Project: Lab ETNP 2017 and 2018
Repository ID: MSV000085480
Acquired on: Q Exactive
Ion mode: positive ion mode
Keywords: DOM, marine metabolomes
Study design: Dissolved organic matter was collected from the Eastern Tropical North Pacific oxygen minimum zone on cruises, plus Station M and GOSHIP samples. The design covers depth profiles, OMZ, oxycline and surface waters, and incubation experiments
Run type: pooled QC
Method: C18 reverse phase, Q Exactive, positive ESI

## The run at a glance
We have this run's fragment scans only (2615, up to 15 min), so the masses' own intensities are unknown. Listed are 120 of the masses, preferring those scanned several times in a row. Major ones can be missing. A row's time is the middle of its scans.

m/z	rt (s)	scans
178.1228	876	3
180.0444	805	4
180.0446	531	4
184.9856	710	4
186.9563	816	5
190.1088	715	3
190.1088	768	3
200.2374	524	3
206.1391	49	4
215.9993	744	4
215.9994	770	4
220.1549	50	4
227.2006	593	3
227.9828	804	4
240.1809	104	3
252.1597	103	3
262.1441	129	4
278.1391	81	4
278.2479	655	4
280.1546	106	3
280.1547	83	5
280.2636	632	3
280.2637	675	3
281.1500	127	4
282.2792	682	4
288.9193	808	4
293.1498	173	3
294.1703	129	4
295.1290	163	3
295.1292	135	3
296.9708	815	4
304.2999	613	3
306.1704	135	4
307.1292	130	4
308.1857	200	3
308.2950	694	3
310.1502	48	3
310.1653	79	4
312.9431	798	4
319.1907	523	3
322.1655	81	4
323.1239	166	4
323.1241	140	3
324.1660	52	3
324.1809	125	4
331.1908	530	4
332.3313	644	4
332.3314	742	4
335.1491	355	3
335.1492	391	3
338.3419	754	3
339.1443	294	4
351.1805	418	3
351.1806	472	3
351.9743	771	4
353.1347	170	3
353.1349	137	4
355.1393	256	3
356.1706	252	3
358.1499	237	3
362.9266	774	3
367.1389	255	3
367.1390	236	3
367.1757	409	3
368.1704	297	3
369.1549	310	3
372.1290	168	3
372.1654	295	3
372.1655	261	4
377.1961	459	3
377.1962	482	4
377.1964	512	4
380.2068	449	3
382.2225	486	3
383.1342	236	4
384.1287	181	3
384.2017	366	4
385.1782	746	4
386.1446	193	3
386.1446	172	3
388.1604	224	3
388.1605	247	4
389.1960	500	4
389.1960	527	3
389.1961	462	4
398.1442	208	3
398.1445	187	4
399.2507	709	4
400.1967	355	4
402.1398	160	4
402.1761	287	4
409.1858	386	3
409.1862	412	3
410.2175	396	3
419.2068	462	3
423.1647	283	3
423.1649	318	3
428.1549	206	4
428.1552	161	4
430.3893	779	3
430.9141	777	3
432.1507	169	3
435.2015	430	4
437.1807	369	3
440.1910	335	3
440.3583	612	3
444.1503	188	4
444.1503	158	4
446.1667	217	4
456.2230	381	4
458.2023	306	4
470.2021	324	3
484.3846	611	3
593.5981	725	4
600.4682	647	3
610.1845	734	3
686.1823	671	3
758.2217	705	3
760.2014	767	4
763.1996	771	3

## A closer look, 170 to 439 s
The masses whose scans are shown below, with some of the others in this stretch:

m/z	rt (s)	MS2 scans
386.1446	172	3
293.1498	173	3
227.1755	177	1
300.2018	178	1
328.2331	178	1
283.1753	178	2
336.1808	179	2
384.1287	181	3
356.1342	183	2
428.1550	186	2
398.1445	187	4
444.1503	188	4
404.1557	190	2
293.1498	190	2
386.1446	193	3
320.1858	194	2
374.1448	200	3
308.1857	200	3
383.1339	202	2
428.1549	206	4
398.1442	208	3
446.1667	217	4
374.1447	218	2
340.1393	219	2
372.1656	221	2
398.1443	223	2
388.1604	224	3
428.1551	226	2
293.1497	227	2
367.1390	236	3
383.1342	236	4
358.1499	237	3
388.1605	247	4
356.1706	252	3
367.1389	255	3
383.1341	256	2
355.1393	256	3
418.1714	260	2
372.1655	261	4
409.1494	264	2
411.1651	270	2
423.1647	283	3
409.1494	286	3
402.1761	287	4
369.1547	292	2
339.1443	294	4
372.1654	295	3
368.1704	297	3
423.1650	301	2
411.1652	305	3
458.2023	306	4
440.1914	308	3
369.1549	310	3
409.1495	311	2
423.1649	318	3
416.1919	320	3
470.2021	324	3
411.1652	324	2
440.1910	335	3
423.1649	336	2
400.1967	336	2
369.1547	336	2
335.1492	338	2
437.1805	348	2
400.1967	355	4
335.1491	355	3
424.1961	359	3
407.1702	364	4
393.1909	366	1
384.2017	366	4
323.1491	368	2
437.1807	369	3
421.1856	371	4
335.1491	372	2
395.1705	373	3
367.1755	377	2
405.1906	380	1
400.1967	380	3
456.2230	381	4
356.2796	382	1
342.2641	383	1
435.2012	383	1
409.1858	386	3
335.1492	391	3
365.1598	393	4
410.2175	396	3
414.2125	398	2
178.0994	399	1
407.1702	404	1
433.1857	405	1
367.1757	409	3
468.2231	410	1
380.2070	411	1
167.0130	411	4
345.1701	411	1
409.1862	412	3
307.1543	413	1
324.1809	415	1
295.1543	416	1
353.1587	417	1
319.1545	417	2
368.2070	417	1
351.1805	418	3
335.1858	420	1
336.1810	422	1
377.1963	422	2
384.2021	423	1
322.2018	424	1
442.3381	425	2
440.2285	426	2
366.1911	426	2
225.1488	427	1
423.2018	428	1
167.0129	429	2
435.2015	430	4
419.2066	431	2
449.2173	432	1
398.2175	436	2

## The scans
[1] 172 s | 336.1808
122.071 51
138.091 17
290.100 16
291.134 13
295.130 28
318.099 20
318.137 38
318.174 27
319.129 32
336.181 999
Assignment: Ion formula probably C18H26NO5+. This scan alone may not settle the call.

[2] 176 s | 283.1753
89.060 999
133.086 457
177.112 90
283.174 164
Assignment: [M+H]+, C12H26O7, OCCOCCOCCOCCOCCOCCO, Hexaethylene glycol [level 2]. Compound class: Organic oxygen compounds > Organooxygen compounds.
Assigned peaks: 89.060: C4H9O2+ (*CCOCCO); 133.086: C6H13O3+ (*CCOCCOCCO); 177.112: C8H17O4+ (*CCOCCOCCOCCO); 283.174: C12H27O7+ (precursor)

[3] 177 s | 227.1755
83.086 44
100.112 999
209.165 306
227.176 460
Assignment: Composition C12H23N2O2+; not identified further.
Assigned peaks: 83.086: C6H11+; 100.112: C6H14N+; 209.165: C12H21N2O+; 227.176: C12H23N2O2+ (precursor)

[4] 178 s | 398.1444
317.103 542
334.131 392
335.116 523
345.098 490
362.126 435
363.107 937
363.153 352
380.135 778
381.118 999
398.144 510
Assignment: Composition C18H24NO9+; not identified further.
Assigned peaks: 317.103: C17H17O6+; 345.098: C18H17O7+; 363.107: C18H19O8+; 380.135: C18H22NO8+; 381.118: C18H21O9+; 398.144: C18H24NO9+ (precursor)

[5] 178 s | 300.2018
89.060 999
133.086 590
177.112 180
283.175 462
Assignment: Appears at about the same time as scan 2, and together they fit one molecule, C12H26O7, as [M+H]+ there and [M+NH4]+ here. Best structure, with high confidence: Hexaethylene glycol, OCCOCCOCCOCCOCCOCCO (C12H26O7, [M+NH4]+). Class: Organooxygen compounds.
Assigned peaks: 89.060: C4H9O2+ (*CCOCCO); 133.086: C6H13O3+ (*CCOCCOCCO); 283.175: C12H27O7+
Candidates for C12H26O7 [M+NH4]+, with the chance of each: 95% Hexaethylene glycol, OCCOCCOCCOCCOCCOCCO; 5% not listed

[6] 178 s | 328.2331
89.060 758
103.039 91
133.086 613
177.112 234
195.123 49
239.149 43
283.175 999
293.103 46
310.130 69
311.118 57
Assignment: Ion C14H34NO7+, likely [M+NH4]+ of C14H30O7; structure open. Class: Organooxygen compounds.
Assigned peaks: 89.060: C4H9O2+; 103.039: C4H7O3+; 133.086: C6H13O3+; 177.112: C8H17O4+; 195.123: C8H19O5+; 239.149: C10H23O6+; 283.175: C12H27O7+

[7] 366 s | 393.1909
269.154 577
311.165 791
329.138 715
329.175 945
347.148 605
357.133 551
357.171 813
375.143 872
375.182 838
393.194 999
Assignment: Ion C21H29O7+, likely [M+H]+ of C21H28O7; structure open.
Assigned peaks: 269.154: C18H21O2+; 311.165: C20H23O3+; 329.138: C19H21O5+; 329.175: C20H25O4+; 347.148: C19H23O6+; 357.171: C21H25O5+; 393.194: C21H29O7+ (precursor)

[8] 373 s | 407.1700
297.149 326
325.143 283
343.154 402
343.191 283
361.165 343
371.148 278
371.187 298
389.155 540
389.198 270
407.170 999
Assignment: Ion C21H27O8+, likely [M+H]+ of C21H26O8; structure open.
Assigned peaks: 297.149: C19H21O3+; 325.143: C20H21O4+; 343.154: C20H23O5+; 361.165: C20H25O6+; 371.148: C21H23O6+; 407.170: C21H27O8+ (precursor)

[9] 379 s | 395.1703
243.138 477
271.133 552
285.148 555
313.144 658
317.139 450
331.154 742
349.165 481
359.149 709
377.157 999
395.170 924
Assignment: Ion C20H27O8+, likely [M+H]+ of C20H26O8; structure open.
Assigned peaks: 243.138: C16H19O2+; 271.133: C17H19O3+; 285.148: C18H21O3+; 313.144: C19H21O4+; 317.139: C18H21O5+; 331.154: C19H23O5+; 349.165: C19H25O6+; 359.149: C20H23O6+; 395.170: C20H27O8+ (precursor)

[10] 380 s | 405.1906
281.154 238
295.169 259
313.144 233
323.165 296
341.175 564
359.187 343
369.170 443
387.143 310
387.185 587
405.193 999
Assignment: Ion C22H29O7+, likely [M+H]+ of C22H28O7; structure open.
Assigned peaks: 281.154: C19H21O2+; 295.169: C20H23O2+; 313.144: C19H21O4+; 323.165: C21H23O3+; 341.175: C21H25O4+; 369.170: C22H25O5+; 405.193: C22H29O7+ (precursor)

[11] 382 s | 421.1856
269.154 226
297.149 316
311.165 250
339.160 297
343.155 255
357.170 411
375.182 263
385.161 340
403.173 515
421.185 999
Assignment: Ion C22H29O8+, likely [M+H]+ of C22H28O8; structure open.
Assigned peaks: 269.154: C18H21O2+; 297.149: C19H21O3+; 311.165: C20H23O3+; 339.160: C21H23O4+; 343.155: C20H23O5+; 357.170: C21H25O5+; 421.185: C22H29O8+ (precursor)

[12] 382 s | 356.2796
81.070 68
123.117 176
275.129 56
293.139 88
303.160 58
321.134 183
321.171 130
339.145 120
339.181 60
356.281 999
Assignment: Ion C20H38NO4+, likely [M+H]+ of C20H37NO4; structure open.

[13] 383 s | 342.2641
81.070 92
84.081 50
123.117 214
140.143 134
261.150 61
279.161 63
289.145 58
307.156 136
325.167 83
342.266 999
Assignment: Fragments with one fitting formula: 140.143 C9H18N+, 123.117 C9H15+, 84.081 C5H10N+, 81.070 C6H9+. No formula scored well. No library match.

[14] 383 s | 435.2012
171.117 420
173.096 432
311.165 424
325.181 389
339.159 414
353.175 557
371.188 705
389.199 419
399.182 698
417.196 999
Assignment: Ion C23H31O8+, likely [M+H]+ of C23H30O8; structure open.
Assigned peaks: 171.117: C13H15+; 173.096: C12H13O+; 311.165: C20H23O3+; 325.181: C21H25O3+; 339.159: C21H23O4+; 353.175: C22H25O4+

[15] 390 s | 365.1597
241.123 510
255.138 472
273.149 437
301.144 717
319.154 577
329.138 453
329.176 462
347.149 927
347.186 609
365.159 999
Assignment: Ion C19H25O7+, likely [M+H]+ of C19H24O7; structure open.
Assigned peaks: 241.123: C16H17O2+; 255.138: C17H19O2+; 273.149: C17H21O3+; 301.144: C18H21O4+; 319.154: C18H23O5+; 329.138: C19H21O5+; 347.149: C19H23O6+; 365.159: C19H25O7+ (precursor)

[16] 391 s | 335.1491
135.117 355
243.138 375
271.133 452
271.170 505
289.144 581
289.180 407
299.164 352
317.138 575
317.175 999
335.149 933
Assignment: Ion C18H23O6+, likely [M+H]+ of C18H22O6; structure open.
Assigned peaks: 135.117: C10H15+; 243.138: C16H19O2+; 271.133: C17H19O3+; 289.144: C17H21O4+; 317.138: C18H21O5+; 335.149: C18H23O6+ (precursor)

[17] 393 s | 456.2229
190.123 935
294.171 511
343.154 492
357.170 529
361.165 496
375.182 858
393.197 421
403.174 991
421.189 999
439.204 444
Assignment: Composition C22H34NO9+; not identified further.
Assigned peaks: 190.123: C12H16NO+; 294.171: C16H24NO4+; 343.154: C20H23O5+; 357.170: C21H25O5+; 361.165: C20H25O6+

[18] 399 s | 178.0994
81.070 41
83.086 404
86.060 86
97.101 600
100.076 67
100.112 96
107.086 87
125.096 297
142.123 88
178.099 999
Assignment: Tentatively 8-chlorooctanamide, NC(=O)CCCCCCCCl (C8H16ClNO, [M+H]+). Class: Fatty Acyls.
Assigned peaks: 81.070: C6H9+; 83.086: C6H11+; 86.060: C4H8NO+; 97.101: C7H13+; 100.076: C5H10NO+; 100.112: C6H14N+; 142.123: C8H16NO+; 178.099: C8H17ClNO+ (precursor)
Candidates for C8H16ClNO [M+H]+, with the chance of each: 64% 8-chlorooctanamide, NC(=O)CCCCCCCCl; 36% not listed

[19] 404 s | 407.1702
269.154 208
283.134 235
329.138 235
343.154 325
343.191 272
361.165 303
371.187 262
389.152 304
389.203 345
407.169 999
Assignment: Ion C21H27O8+, likely [M+H]+ of C21H26O8; structure open.
Assigned peaks: 269.154: C18H21O2+; 283.134: C18H19O3+; 329.138: C19H21O5+; 343.154: C20H23O5+; 361.165: C20H25O6+; 407.169: C21H27O8+ (precursor)

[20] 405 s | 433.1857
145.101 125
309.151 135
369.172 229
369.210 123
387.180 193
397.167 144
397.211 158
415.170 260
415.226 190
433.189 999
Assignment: Composition C23H29O8+; not identified further. This scan alone may not settle the call.

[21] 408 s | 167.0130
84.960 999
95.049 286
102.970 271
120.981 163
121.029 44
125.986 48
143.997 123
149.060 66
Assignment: Likely inorganic or metal-containing ion.

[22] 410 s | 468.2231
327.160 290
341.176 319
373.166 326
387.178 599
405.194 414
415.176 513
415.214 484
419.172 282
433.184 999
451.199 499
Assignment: Ion C23H34NO9+, likely [M+NH4]+ of C23H30O9; structure open.
Assigned peaks: 327.160: C20H23O4+; 341.176: C21H25O4+; 415.176: C23H27O7+; 419.172: C22H27O8+

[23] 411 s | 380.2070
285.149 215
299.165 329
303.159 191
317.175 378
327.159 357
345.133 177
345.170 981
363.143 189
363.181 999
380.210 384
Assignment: Ion C20H30NO6+, likely [M+NH4]+ of C20H26O6; structure open.
Assigned peaks: 285.149: C18H21O3+; 299.165: C19H23O3+; 303.159: C18H23O4+; 317.175: C19H25O4+; 327.159: C20H23O4+; 345.170: C20H25O5+; 363.181: C20H27O6+; 380.210: C20H30NO6+ (precursor)

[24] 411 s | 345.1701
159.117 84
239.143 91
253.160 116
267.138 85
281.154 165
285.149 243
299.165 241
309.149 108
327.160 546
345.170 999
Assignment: Appears at about the same time as scan 23, and together they fit one molecule, C20H26O6, as [M+NH4]+ there and [M+H-H2O]+ here. So this ion is probably C20H25O5+.
Assigned peaks: 159.117: C12H15+; 239.143: C17H19O+; 253.160: C18H21O+; 267.138: C18H19O2+; 281.154: C19H21O2+; 285.149: C18H21O3+; 299.165: C19H23O3+; 309.149: C20H21O3+; 327.160: C20H23O4+; 345.170: C20H25O5+ (precursor)

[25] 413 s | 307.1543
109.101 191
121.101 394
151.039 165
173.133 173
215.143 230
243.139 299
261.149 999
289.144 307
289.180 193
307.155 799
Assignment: Composition C17H23O5+; not identified further.
Assigned peaks: 109.101: C8H13+; 121.101: C9H13+; 151.039: C8H7O3+; 173.133: C13H17+; 215.143: C15H19O+; 243.139: C16H19O2+; 261.149: C16H21O3+; 289.144: C17H21O4+; 307.155: C17H23O5+ (precursor)

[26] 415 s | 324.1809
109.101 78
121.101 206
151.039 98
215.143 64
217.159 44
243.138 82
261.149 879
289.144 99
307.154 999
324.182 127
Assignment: Ion C17H26NO5+, likely [M+NH4]+ of C17H22O5; structure open.
Assigned peaks: 109.101: C8H13+; 121.101: C9H13+; 151.039: C8H7O3+; 215.143: C15H19O+; 217.159: C15H21O+; 243.138: C16H19O2+; 261.149: C16H21O3+; 289.144: C17H21O4+; 307.154: C17H23O5+; 324.182: C17H26NO5+ (precursor)

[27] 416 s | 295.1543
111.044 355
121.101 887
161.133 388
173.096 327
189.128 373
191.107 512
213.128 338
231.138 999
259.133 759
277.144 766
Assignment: Ion C16H23O5+, likely [M+H]+ of C16H22O5; structure open.
Assigned peaks: 111.044: C6H7O2+; 121.101: C9H13+; 161.133: C12H17+; 173.096: C12H13O+; 189.128: C13H17O+; 191.107: C12H15O2+; 213.128: C15H17O+; 231.138: C15H19O2+; 259.133: C16H19O3+; 277.144: C16H21O4+

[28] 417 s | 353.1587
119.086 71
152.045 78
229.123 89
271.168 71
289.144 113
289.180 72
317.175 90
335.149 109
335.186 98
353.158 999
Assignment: Ion C18H25O7+, likely [M+H]+ of C18H24O7; structure open.
Assigned peaks: 119.086: C9H11+; 229.123: C15H17O2+; 289.144: C17H21O4+; 335.149: C18H23O6+; 353.158: C18H25O7+ (precursor)

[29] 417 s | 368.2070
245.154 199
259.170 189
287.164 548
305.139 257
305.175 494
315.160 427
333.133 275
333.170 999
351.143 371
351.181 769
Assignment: Ion C19H30NO6+, likely [M+NH4]+ of C19H26O6; structure open.
Assigned peaks: 245.154: C16H21O2+; 259.170: C17H23O2+; 287.164: C18H23O3+; 305.139: C17H21O5+; 305.175: C18H25O4+; 315.160: C19H23O4+; 333.170: C19H25O5+; 351.181: C19H27O6+

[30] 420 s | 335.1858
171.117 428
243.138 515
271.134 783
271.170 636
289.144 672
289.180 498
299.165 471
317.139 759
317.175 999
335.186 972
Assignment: Composition C19H27O5+; not identified further.
Assigned peaks: 171.117: C13H15+; 243.138: C16H19O2+; 271.134: C17H19O3+; 271.170: C18H23O2+; 289.144: C17H21O4+; 289.180: C18H25O3+; 299.165: C19H23O3+; 317.175: C19H25O4+; 335.186: C19H27O5+ (precursor)

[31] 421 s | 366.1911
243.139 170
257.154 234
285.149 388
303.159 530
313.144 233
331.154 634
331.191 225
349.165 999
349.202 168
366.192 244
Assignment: Ion C19H28NO6+, likely [M+NH4]+ of C19H24O6; structure open.
Assigned peaks: 243.139: C16H19O2+; 257.154: C17H21O2+; 285.149: C18H21O3+; 303.159: C18H23O4+; 313.144: C19H21O4+; 331.154: C19H23O5+; 349.165: C19H25O6+; 366.192: C19H28NO6+ (precursor)

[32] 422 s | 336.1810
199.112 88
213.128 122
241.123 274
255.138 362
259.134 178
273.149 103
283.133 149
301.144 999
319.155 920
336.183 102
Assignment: Ion C18H26NO5+, likely [M+NH4]+ of C18H22O5; structure open.
Assigned peaks: 199.112: C14H15O+; 213.128: C15H17O+; 241.123: C16H17O2+; 255.138: C17H19O2+; 259.134: C16H19O3+; 273.149: C17H21O3+; 283.133: C18H19O3+; 301.144: C18H21O4+; 319.155: C18H23O5+; 336.183: C18H26NO5+ (precursor)

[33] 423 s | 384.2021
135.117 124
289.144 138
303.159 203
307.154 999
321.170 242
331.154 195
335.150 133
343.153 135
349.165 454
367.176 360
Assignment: Ion C19H30NO7+, likely [M+NH4]+ of C19H26O7; structure open.
Assigned peaks: 135.117: C10H15+; 289.144: C17H21O4+; 303.159: C18H23O4+; 307.154: C17H23O5+; 321.170: C18H25O5+; 331.154: C19H23O5+; 335.150: C18H23O6+; 349.165: C19H25O6+; 367.176: C19H27O7+

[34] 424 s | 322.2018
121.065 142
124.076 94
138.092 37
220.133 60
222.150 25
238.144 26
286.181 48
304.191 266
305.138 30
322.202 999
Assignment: Composition C18H28NO4+; not identified further.
Assigned peaks: 121.065: C8H9O+; 124.076: C7H10NO+; 138.092: C8H12NO+; 220.133: C13H18NO2+; 222.150: C13H20NO2+; 238.144: C13H20NO3+; 286.181: C18H24NO2+; 304.191: C18H26NO3+; 322.202: C18H28NO4+ (precursor)

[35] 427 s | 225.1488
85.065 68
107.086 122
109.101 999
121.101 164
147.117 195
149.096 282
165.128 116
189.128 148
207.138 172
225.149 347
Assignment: Ion C13H21O3+, likely [M+H]+ of C13H20O3; structure open.
Assigned peaks: 85.065: C5H9O+; 107.086: C8H11+; 109.101: C8H13+; 121.101: C9H13+; 147.117: C11H15+; 149.096: C10H13O+; 165.128: C11H17O+; 189.128: C13H17O+; 207.138: C13H19O2+; 225.149: C13H21O3+ (precursor)

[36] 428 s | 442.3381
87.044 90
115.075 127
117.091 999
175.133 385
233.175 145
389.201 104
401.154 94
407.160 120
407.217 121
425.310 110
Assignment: Composition C21H48NO8+; not identified further. This ion alone may not settle the call.
Assigned peaks: 87.044: C4H7O2+; 115.075: C6H11O2+; 117.091: C6H13O2+; 175.133: C9H19O3+; 233.175: C12H25O4+

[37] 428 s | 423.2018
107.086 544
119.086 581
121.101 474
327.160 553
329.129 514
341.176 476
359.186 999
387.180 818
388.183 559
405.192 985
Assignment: Ion C22H31O8+, likely [M+H]+ of C22H30O8; structure open.
Assigned peaks: 107.086: C8H11+; 119.086: C9H11+; 121.101: C9H13+; 327.160: C20H23O4+; 341.176: C21H25O4+; 359.186: C21H27O5+; 387.180: C22H27O6+; 405.192: C22H29O7+

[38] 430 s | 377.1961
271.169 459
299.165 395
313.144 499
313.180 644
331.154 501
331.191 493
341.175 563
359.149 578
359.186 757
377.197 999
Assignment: Ion C21H29O6+, likely [M+H]+ of C21H28O6; structure open.
Assigned peaks: 271.169: C18H23O2+; 299.165: C19H23O3+; 313.144: C19H21O4+; 313.180: C20H25O3+; 331.154: C19H23O5+; 331.191: C20H27O4+; 341.175: C21H25O4+; 359.186: C21H27O5+; 377.197: C21H29O6+ (precursor)

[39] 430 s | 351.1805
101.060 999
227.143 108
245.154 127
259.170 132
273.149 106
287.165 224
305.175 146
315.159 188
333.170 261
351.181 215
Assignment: This mass peaks at the same time as that of scan 29, and the two masses fit one molecule, C19H26O6, as [M+NH4]+ there and [M+H]+ here. So this ion is probably C19H27O6+.
Assigned peaks: 101.060: C5H9O2+; 227.143: C16H19O+; 245.154: C16H21O2+; 259.170: C17H23O2+; 273.149: C17H21O3+; 287.165: C18H23O3+; 305.175: C18H25O4+; 315.159: C19H23O4+; 333.170: C19H25O5+; 351.181: C19H27O6+ (precursor)

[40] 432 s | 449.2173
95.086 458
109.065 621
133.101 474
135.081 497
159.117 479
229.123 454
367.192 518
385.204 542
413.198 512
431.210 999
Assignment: Ion C24H33O8+, likely [M+H]+ of C24H32O8; structure open. This scan alone may not settle the call.
Assigned peaks: 95.086: C7H11+; 109.065: C7H9O+; 133.101: C10H13+; 135.081: C9H11O+; 159.117: C12H15+; 229.123: C15H17O2+; 367.192: C23H27O4+
Candidates for C24H32O8 [M+H]+, with the chance of each: 13% Atranone H, CC1=CCC2C(C)(CCC(C)=C3OC(=O)C4C3C1OC4(C)O)OC(=O)C(=O)C2(O)C(C)C; 87% not listed

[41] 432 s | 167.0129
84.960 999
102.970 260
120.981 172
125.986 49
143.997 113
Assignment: Likely inorganic or metal-containing ion.

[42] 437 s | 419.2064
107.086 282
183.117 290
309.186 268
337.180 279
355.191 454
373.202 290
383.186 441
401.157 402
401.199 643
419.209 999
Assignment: Ion formula probably C23H31O7+.
Assigned peaks: 107.086: C8H11+; 183.117: C14H15+; 309.186: C21H25O2+; 337.180: C22H25O3+; 355.191: C22H27O4+; 373.202: C22H29O5+; 383.186: C23H27O5+; 419.209: C23H31O7+ (precursor)

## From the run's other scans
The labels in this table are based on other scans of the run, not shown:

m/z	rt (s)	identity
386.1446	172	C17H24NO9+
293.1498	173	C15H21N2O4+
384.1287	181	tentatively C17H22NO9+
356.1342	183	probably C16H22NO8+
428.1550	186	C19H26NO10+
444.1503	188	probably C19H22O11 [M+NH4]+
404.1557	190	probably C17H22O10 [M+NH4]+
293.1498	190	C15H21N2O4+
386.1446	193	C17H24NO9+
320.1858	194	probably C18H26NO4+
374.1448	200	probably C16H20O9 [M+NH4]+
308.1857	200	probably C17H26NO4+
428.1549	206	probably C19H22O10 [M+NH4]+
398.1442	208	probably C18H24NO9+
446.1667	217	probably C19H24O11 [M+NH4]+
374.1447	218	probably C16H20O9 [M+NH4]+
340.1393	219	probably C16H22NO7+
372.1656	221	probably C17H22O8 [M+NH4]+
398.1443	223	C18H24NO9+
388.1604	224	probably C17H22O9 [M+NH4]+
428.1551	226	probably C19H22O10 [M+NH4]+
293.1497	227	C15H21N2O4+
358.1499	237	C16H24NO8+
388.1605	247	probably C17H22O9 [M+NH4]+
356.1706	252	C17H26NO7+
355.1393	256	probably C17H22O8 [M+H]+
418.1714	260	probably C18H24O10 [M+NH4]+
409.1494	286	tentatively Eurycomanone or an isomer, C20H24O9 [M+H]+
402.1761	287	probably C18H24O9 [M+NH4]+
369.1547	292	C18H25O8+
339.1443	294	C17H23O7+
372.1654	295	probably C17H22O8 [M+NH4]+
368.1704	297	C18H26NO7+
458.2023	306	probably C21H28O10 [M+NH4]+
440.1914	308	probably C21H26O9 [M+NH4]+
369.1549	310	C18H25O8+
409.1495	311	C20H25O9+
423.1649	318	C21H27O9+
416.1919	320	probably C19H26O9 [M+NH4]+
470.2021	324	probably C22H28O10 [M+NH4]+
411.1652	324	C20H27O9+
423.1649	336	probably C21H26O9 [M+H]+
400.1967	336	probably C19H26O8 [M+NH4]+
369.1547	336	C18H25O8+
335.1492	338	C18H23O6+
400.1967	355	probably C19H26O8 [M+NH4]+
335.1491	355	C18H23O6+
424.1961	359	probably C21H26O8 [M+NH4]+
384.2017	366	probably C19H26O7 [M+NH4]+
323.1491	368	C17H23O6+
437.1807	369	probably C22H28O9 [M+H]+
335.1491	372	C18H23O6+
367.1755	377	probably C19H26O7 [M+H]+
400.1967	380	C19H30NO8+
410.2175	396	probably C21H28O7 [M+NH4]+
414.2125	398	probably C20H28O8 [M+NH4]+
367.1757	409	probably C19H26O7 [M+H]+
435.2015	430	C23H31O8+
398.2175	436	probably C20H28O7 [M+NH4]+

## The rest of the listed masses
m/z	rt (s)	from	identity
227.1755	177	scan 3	C12H23N2O2+
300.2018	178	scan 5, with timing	probably [M+NH4]+ of the molecule that gives 283.1753 (putatively Hexaethylene glycol), usually a lab contaminant
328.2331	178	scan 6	probably C14H30O7 [M+NH4]+
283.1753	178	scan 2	putatively Hexaethylene glycol, C12H26O7 [M+H]+, usually a lab contaminant
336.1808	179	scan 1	tentatively C18H26NO5+
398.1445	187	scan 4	C18H24NO9+
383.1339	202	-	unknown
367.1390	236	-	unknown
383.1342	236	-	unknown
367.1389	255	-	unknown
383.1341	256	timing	probably [M+H-H2O]+ of the molecule that gives 418.1714 (C18H24O10)
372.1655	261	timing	probably [M+NH4]+ of the molecule that gives 355.1393 (C17H22O8)
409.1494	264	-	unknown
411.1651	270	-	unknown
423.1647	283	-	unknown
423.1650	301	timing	probably [M+H-H2O]+ of the molecule that gives 458.2023 (C21H28O10)
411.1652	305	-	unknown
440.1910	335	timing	probably [M+NH4]+ of the molecule that gives 423.1649 (C21H26O9)
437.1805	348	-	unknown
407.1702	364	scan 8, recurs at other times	probably C21H26O8 [M+H]+ (perhaps background, or a peak's tail)
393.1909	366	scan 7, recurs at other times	probably C21H28O7 [M+H]+ (perhaps background, or a peak's tail)
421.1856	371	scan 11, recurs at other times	probably C22H28O8 [M+H]+ (perhaps background, or a peak's tail)
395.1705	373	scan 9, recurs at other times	probably C20H26O8 [M+H]+ (perhaps background, or a peak's tail)
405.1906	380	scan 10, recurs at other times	probably C22H28O7 [M+H]+ (perhaps background, or a peak's tail)
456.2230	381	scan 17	C22H34NO9+
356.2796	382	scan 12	probably C20H37NO4 [M+H]+
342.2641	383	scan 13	unknown
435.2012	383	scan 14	probably C23H30O8 [M+H]+
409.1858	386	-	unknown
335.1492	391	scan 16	probably C18H22O6 [M+H]+
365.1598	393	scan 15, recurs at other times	probably C19H24O7 [M+H]+ (perhaps background, or a peak's tail)
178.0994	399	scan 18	tentatively 8-chlorooctanamide, C8H16ClNO [M+H]+
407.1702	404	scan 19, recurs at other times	probably C21H26O8 [M+H]+ (perhaps background, or a peak's tail)
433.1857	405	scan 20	probably C23H29O8+
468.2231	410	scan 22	probably C23H30O9 [M+NH4]+
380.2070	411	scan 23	probably C20H26O6 [M+NH4]+
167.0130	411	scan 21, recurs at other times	probably an inorganic or metal-containing ion (perhaps background, or a peak's tail)
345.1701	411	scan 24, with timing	probably [M+H-H2O]+ of the molecule that gives 380.2070 (C20H26O6)
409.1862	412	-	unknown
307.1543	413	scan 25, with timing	probably [M+H]+ of the molecule that gives 324.1809 (C17H22O5)
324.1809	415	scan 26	probably C17H22O5 [M+NH4]+
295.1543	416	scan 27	probably C16H22O5 [M+H]+
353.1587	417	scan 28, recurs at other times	probably C18H24O7 [M+H]+ (perhaps background, or a peak's tail)
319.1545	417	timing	probably [M+H]+ of the molecule that gives 336.1810 (C18H22O5)
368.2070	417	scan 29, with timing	probably [M+NH4]+ of the molecule that gives 351.1805 (C19H26O6)
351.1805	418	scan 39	probably C19H26O6 [M+H]+
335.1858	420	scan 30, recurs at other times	C19H27O5+ (perhaps background, or a peak's tail)
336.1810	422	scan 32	probably C18H22O5 [M+NH4]+
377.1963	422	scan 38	probably C21H28O6 [M+H]+
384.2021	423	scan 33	probably C19H26O7 [M+NH4]+
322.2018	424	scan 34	C18H28NO4+
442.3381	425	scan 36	probably C21H48NO8+
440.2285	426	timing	probably [M+NH4]+ of the molecule that gives 423.2018 (C22H30O8)
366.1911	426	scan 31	probably C19H24O6 [M+NH4]+
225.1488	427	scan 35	probably C13H20O3 [M+H]+
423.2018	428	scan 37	probably C22H30O8 [M+H]+
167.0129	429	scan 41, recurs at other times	probably an inorganic or metal-containing ion (perhaps background, or a peak's tail)
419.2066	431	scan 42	tentatively C23H31O7+
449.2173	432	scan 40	probably C24H32O8 [M+H]+

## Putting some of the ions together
- At 178 s, 2 masses probably come from one molecule, putatively Hexaethylene glycol (C12H26O7), usually a lab contaminant: 283.1753 [M+H]+ and 300.2018 [M+NH4]+.
- At 256 s, 2 masses probably come from one molecule, C17H22O8: 355.1393 [M+H]+ and 372.1655 [M+NH4]+.
- At 260 s, 2 masses probably come from one molecule, C18H24O10: 418.1714 [M+NH4]+ and 383.1341 [M+H-H2O]+.
- At 306 s, 2 masses probably come from one molecule, C21H28O10: 458.2023 [M+NH4]+ and 423.1650 [M+H-H2O]+.
- At 336 s, 2 masses probably come from one molecule, C21H26O9: 423.1649 [M+H]+ and 440.1910 [M+NH4]+.
- At 411 s, 2 masses probably come from one molecule, C20H26O6: 380.2070 [M+NH4]+ and 345.1701 [M+H-H2O]+.
- At 415 s, 2 masses probably come from one molecule, C17H22O5: 324.1809 [M+NH4]+ and 307.1543 [M+H]+.
- At 418 s, 2 masses probably come from one molecule, C19H26O6: 351.1805 [M+H]+ and 368.2070 [M+NH4]+.
- At 422 s, 2 masses probably come from one molecule, C18H22O5: 336.1810 [M+NH4]+ and 319.1545 [M+H]+.
- At 428 s, 2 masses probably come from one molecule, C22H30O8: 423.2018 [M+H]+ and 440.2285 [M+NH4]+.